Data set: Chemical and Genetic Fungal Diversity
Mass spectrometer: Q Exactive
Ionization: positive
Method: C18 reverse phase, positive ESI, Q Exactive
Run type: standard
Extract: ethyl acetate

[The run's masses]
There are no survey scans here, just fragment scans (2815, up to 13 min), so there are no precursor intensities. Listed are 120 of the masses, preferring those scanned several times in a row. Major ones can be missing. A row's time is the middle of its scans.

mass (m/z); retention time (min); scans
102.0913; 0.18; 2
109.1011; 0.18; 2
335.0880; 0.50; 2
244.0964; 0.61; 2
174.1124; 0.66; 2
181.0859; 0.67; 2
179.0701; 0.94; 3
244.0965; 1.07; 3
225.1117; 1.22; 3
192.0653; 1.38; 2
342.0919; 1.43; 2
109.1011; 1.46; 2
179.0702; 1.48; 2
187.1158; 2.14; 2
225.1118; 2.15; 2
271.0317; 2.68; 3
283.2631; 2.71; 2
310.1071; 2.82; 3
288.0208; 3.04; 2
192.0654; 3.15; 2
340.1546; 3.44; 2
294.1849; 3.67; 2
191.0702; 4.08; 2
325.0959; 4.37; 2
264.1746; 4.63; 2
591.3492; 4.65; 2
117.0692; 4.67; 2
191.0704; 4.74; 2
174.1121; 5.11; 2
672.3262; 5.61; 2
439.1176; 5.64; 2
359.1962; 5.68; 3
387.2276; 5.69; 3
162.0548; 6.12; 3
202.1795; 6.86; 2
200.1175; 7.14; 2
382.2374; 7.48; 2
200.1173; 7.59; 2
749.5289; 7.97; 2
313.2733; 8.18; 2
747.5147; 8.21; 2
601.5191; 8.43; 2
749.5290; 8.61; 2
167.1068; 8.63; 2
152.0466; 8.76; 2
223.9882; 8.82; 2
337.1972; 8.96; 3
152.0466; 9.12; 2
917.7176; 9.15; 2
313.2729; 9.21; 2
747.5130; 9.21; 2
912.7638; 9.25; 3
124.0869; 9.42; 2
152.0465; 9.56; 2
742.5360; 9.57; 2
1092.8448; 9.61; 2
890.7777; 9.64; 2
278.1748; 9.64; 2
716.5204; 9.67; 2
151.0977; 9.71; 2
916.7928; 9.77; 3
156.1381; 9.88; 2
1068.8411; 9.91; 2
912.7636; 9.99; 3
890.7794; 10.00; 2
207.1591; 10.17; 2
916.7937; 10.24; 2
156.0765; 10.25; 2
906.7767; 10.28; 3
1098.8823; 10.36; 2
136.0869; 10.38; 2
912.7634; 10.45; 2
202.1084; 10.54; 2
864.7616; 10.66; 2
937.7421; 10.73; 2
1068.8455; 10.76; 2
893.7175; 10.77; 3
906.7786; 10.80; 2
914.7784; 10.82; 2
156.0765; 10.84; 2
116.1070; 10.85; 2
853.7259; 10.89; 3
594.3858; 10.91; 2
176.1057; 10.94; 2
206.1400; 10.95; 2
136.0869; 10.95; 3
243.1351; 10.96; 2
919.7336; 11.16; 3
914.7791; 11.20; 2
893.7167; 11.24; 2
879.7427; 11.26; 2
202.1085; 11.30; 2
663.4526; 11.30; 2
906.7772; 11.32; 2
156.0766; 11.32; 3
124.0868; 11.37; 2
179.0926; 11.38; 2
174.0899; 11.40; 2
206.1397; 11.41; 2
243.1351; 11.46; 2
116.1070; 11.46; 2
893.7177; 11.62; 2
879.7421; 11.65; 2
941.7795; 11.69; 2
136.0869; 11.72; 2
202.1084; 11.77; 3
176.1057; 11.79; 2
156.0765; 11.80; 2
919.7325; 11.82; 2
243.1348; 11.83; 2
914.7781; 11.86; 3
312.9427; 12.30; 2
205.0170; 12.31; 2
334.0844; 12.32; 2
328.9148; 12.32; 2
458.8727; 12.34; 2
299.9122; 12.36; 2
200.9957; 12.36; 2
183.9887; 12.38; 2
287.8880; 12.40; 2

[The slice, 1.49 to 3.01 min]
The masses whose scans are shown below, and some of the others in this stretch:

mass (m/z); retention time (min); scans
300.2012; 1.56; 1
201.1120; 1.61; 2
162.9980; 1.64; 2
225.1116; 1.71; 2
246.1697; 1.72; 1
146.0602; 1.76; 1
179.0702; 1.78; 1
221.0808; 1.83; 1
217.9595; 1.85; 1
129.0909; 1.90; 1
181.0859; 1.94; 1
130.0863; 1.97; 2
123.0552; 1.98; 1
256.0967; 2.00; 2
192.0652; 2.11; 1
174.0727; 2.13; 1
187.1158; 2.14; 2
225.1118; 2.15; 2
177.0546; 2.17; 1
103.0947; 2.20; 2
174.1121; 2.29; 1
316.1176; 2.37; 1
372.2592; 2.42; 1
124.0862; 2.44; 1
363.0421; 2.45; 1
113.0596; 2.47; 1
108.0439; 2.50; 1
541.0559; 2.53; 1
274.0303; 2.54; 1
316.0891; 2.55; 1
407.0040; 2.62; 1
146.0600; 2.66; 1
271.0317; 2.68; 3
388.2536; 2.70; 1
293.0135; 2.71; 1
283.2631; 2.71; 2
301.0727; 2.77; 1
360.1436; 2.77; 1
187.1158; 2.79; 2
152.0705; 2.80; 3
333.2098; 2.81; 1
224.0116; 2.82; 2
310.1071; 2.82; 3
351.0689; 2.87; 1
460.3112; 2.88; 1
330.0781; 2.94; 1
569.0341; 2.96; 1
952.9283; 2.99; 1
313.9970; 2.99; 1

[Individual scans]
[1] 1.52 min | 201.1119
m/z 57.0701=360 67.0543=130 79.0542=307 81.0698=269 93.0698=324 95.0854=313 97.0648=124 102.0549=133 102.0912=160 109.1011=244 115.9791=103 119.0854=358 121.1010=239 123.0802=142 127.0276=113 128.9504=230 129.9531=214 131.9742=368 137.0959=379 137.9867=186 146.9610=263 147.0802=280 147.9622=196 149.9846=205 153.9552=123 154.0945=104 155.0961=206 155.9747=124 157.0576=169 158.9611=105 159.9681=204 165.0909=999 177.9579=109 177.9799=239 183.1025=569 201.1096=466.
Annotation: Likely formula C10H16O4 ([M+H]+, ion C10H17O4+).
Fragment ions: 57.0701 = C4H9+ loss of C6H8O4; 67.0543 = C5H7+ loss of C5H10O4; 79.0542 = C6H7+ loss of C4H10O4; 81.0698 = C6H9+ loss of C4H8O4; 93.0698 = C7H9+ loss of C3H8O4; 95.0854 = C7H11+ loss of C3H6O4; 97.0648 = C6H9O+ loss of C4H8O3; 109.1011 = C8H13+ loss of C2H4O4; 119.0854 = C9H11+; 121.1010 = C9H13+ loss of CH4O4; 123.0802 = C8H11O+ loss of C2H6O3; 137.0959 = C9H13O+ loss of CH2O2 + H2O; 147.0802 = C10H11O+ loss of 3 H2O; 165.0909 = C10H13O2+ loss of 2 H2O; 201.1096 = precursor

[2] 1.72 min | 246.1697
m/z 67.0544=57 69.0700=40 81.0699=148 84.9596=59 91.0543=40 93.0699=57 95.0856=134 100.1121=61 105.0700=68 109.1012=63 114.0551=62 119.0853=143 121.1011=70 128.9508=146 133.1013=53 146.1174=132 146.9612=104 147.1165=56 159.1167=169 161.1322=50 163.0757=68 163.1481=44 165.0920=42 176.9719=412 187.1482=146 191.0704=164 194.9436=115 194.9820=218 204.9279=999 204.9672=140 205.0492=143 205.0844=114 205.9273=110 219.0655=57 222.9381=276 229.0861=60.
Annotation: Best ion formula, uncertain: C12H24NO4+. Some main peaks are unassigned, so the spectrum may be mixed.

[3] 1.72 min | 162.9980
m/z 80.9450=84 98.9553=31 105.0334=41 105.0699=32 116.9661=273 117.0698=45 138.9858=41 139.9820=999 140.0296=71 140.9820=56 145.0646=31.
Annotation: Likely inorganic or metal-containing ion. This scan alone may not settle the call.

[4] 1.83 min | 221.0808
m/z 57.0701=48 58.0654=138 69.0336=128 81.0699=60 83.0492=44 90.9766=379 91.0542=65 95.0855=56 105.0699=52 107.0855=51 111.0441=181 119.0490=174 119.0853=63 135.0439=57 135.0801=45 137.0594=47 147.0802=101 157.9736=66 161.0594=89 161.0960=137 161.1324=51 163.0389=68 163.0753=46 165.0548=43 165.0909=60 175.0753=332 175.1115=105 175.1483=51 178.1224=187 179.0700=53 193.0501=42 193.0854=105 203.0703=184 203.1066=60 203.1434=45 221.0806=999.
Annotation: Composition C12H13O4+; not identified further.
Fragment ions: 57.0701 = C4H9+ loss of C8H4O4; 69.0336 = C4H5O+ loss of C8H8O3; 81.0699 = C6H9+ loss of C6H4O4; 83.0492 = C5H7O+ loss of C7H6O3; 91.0542 = C7H7+ loss of C5H6O4; 105.0699 = C8H9+ loss of C4H4O4; 107.0855 = C8H11+ loss of C4H2O4; 111.0441 = C6H7O2+ loss of C6H6O2; 119.0490 = C8H7O+ loss of C4H6O3; 119.0853 = C9H11+ loss of C3H2O4; 135.0439 = C8H7O2+ loss of C4H6O2; 135.0801 = C9H11O+ loss of C3H2O3; 137.0594 = C8H9O2+ loss of C4H4O2; 147.0802 = C10H11O+ loss of C2H2O3; 161.0594 = C10H9O2+ loss of C2H4O2; 163.0389 = C9H7O3+ loss of C3H6O; 163.0753 = C10H11O2+ loss of C2H2O2; 165.0548 = C9H9O3+ loss of C3H4O; 165.0909 = C10H13O2+ loss of C2O2; 175.0753 = C11H11O2+ loss of CH2O2; 179.0700 = C10H11O3+ loss of C2H2O; 193.0501 = C10H9O4+ loss of C2H4; 193.0854 = C11H13O3+ loss of CO; 203.0703 = C12H11O3+ loss of H2O; 221.0806 = precursor

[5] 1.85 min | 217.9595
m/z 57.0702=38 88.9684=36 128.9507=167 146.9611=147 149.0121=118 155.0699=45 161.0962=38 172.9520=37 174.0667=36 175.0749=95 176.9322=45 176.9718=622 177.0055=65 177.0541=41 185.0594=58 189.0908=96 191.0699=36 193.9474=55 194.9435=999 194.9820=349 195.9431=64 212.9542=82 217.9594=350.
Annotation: Likely inorganic or metal-containing ion.

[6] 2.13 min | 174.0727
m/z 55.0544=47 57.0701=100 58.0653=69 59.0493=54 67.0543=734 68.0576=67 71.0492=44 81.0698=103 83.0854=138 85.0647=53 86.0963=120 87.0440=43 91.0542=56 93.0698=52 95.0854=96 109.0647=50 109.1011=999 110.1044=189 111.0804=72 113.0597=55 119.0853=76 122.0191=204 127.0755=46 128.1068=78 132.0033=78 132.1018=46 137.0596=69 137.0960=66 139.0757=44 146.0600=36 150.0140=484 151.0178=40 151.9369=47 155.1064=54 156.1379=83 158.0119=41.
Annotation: By mass alone: 113.0597 C6H9O2+, 111.0804 C7H11O+, 109.1011 C8H13+, 95.0854 C7H11+, 59.0493 C3H7O+, 58.0653 C3H8N+. Formula: undetermined. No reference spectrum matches.

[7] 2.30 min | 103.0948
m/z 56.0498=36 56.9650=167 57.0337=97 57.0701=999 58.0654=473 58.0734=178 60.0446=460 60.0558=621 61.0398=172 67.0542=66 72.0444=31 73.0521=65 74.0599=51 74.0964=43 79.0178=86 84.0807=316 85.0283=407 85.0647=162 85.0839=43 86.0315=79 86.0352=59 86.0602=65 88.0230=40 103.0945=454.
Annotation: Formula: undetermined. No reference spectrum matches.

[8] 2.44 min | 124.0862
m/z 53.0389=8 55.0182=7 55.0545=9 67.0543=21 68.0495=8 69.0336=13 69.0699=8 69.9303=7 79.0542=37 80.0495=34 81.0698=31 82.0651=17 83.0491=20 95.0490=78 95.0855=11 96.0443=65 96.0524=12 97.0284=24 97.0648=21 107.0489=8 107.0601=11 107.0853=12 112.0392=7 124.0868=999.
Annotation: Likely formula C6H9N3 ([M+H]+, ion C6H10N3+).

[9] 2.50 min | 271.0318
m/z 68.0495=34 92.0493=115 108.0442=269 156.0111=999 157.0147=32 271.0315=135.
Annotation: Level 2: sulfamethizole | C9H10N4O2S2 | [M+H]+ | Cc1nnc(NS(=O)(=O)c2ccc(N)cc2)s1. (Benzenoids > Benzene and substituted derivatives).
Fragment ions: 92.0493 = C6H6N+ (*c1ccc(N)cc1); 108.0442 = C6H6NO+ loss of C3H5N3OS2; 156.0111 = C6H6NO2S+ (*S(=O)(=O)c1ccc(N)cc1); 271.0315 = precursor

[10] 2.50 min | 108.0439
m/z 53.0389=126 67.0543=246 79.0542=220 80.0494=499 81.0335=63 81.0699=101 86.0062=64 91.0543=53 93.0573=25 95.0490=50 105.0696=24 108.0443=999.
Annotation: Composition C6H6NO+; not identified further.

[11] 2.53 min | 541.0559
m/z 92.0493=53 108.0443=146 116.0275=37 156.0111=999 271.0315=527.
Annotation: The ion at 271.0315 would be the monomer if this is a proton-bound dimer. By mass alone: 108.0443 C6H6NO+, 92.0493 C6H6N+. Formula: undetermined. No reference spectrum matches.

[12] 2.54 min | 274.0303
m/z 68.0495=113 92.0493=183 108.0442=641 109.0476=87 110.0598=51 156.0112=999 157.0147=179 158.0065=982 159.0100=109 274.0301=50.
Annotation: By mass alone: 108.0442 C6H6NO+, 92.0493 C6H6N+, 68.0495 C4H6N+. Formula: undetermined. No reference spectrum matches.

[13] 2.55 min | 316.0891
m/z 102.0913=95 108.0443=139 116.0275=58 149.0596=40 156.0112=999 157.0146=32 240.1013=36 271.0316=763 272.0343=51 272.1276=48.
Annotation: Mass differences fit C2H7N to 271.0316. By mass alone: 108.0443 C6H6NO+, 102.0913 C5H12NO+. Formula: undetermined. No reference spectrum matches.

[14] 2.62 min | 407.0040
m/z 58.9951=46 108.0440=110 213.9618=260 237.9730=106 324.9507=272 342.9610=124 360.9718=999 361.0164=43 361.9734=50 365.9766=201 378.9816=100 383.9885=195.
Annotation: Likely inorganic or metal-containing ion.

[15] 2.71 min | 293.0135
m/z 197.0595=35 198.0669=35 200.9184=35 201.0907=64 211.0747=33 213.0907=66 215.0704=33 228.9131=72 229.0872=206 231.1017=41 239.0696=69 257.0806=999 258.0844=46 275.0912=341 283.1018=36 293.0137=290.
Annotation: This mass peaks at the same time as that of scan 9, and together they fit one molecule, C9H10N4O2S2, as [M+H]+ there and [M+Na]+ here. The ion is then C9H10N4NaO2S2+.

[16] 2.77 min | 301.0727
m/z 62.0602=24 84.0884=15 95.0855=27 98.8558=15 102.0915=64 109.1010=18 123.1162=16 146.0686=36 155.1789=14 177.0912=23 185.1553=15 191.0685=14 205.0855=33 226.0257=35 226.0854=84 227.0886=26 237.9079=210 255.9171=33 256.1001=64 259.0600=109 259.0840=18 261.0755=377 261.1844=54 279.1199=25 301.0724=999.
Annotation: Best ion formula, uncertain: C13H17O6S+. This scan alone may not settle the call.

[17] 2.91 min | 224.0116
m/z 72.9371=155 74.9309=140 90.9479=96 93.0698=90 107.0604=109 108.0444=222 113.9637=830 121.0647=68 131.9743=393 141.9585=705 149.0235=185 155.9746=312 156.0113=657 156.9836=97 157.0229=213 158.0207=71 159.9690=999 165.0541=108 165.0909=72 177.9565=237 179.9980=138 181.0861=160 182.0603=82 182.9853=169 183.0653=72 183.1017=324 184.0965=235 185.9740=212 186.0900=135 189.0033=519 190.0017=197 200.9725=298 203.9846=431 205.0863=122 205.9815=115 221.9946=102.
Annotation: Reads as iron adduct ion (FeC7H10N3O2+).

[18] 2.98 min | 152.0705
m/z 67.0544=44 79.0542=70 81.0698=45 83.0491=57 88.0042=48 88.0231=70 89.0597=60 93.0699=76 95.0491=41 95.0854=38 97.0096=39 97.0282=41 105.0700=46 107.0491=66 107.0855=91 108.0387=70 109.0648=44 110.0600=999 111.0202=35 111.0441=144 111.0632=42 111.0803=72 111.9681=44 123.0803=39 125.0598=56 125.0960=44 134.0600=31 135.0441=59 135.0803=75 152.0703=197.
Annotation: Tentatively Acetaminophen, CC(=O)Nc1ccc(O)cc1 (C8H9NO2, [M+H]+).
Fragment ions: 67.0544 = C5H7+ loss of C3H3NO2; 79.0542 = C6H7+ loss of C2H3NO2; 81.0698 = C6H9+ loss of C2HNO2; 83.0491 = C5H7O+ loss of C3H3NO; 93.0699 = C7H9+ loss of CHNO2; 95.0491 = C6H7O+ loss of C2H3NO; 97.0282 = C5H5O2+ loss of C3H5N; 107.0491 = C7H7O+ loss of CH3NO; 109.0648 = C7H9O+ loss of HNCO; 110.0600 = C6H8NO+ loss of C2H2O; 111.0441 = C6H7O2+ loss of C2H3N; 125.0598 = C7H9O2+ loss of HCN; 135.0441 = C8H7O2+ loss of NH3; 152.0703 = precursor
Chance of each structure for C8H9NO2 [M+H]+: 0.50 Acetaminophen, CC(=O)Nc1ccc(O)cc1; 0.13 3-Acetamidophenol, CC(=O)Nc1cccc(O)c1; 0.03 N-(6-oxocyclohexa-1,4-dien-1-yl)acetamide, CC(=O)NC1=CCC=CC1=O; 0.34 something else

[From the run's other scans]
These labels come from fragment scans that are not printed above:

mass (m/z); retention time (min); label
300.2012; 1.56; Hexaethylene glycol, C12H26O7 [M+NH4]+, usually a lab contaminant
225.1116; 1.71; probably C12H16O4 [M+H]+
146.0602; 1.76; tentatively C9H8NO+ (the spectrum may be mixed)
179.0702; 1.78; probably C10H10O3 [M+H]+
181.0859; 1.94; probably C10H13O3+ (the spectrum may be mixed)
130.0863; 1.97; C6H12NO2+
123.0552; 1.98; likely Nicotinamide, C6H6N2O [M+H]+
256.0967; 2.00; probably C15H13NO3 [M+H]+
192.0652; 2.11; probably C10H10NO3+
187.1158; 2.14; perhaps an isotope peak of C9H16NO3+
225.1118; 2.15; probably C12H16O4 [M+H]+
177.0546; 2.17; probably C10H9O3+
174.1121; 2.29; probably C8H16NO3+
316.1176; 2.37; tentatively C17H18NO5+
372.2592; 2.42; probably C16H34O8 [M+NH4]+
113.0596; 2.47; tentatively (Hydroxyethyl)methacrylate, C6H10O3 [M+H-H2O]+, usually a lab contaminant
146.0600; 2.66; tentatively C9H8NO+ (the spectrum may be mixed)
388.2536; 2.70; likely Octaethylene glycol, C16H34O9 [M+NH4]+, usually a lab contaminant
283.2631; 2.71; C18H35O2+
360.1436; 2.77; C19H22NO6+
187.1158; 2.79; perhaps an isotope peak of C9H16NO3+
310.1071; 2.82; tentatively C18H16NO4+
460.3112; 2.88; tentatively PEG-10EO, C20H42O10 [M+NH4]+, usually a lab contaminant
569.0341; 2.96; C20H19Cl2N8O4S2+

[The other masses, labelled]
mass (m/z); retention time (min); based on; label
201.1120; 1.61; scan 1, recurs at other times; probably C10H16O4 [M+H]+ (perhaps background, or a peak's tail)
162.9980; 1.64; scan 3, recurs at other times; probably an inorganic or metal-containing ion (perhaps background, or a peak's tail)
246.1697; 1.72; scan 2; tentatively C12H24NO4+ (the spectrum may be mixed)
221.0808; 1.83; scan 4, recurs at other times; C12H13O4+ (perhaps background, or a peak's tail)
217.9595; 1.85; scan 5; probably an inorganic or metal-containing ion
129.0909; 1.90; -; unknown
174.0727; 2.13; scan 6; unknown
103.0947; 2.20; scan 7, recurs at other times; unknown (perhaps background, or a peak's tail)
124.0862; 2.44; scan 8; probably C6H9N3 [M+H]+
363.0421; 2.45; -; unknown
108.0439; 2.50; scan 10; probably C6H6NO+
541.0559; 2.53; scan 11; unknown
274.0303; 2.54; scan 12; unknown
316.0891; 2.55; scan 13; unknown
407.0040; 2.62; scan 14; probably an inorganic or metal-containing ion
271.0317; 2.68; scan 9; putatively sulfamethizole, C9H10N4O2S2 [M+H]+, often an added standard
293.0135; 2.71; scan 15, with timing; probably [M+Na]+ of the molecule that gives 271.0317 (putatively sulfamethizole), often an added standard
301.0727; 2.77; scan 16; tentatively C13H17O6S+
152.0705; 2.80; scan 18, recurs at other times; tentatively Acetaminophen, C8H9NO2 [M+H]+ (perhaps background, or a peak's tail)
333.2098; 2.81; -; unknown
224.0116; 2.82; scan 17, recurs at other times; probably an iron adduct ion (perhaps background, or a peak's tail)
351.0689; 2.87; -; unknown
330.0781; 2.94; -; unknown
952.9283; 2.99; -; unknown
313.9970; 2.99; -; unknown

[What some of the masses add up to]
- At 2.68 min, 2 masses probably come from one molecule, putatively sulfamethizole (C9H10N4O2S2), often an added standard: 271.0317 [M+H]+ and 293.0135 [M+Na]+.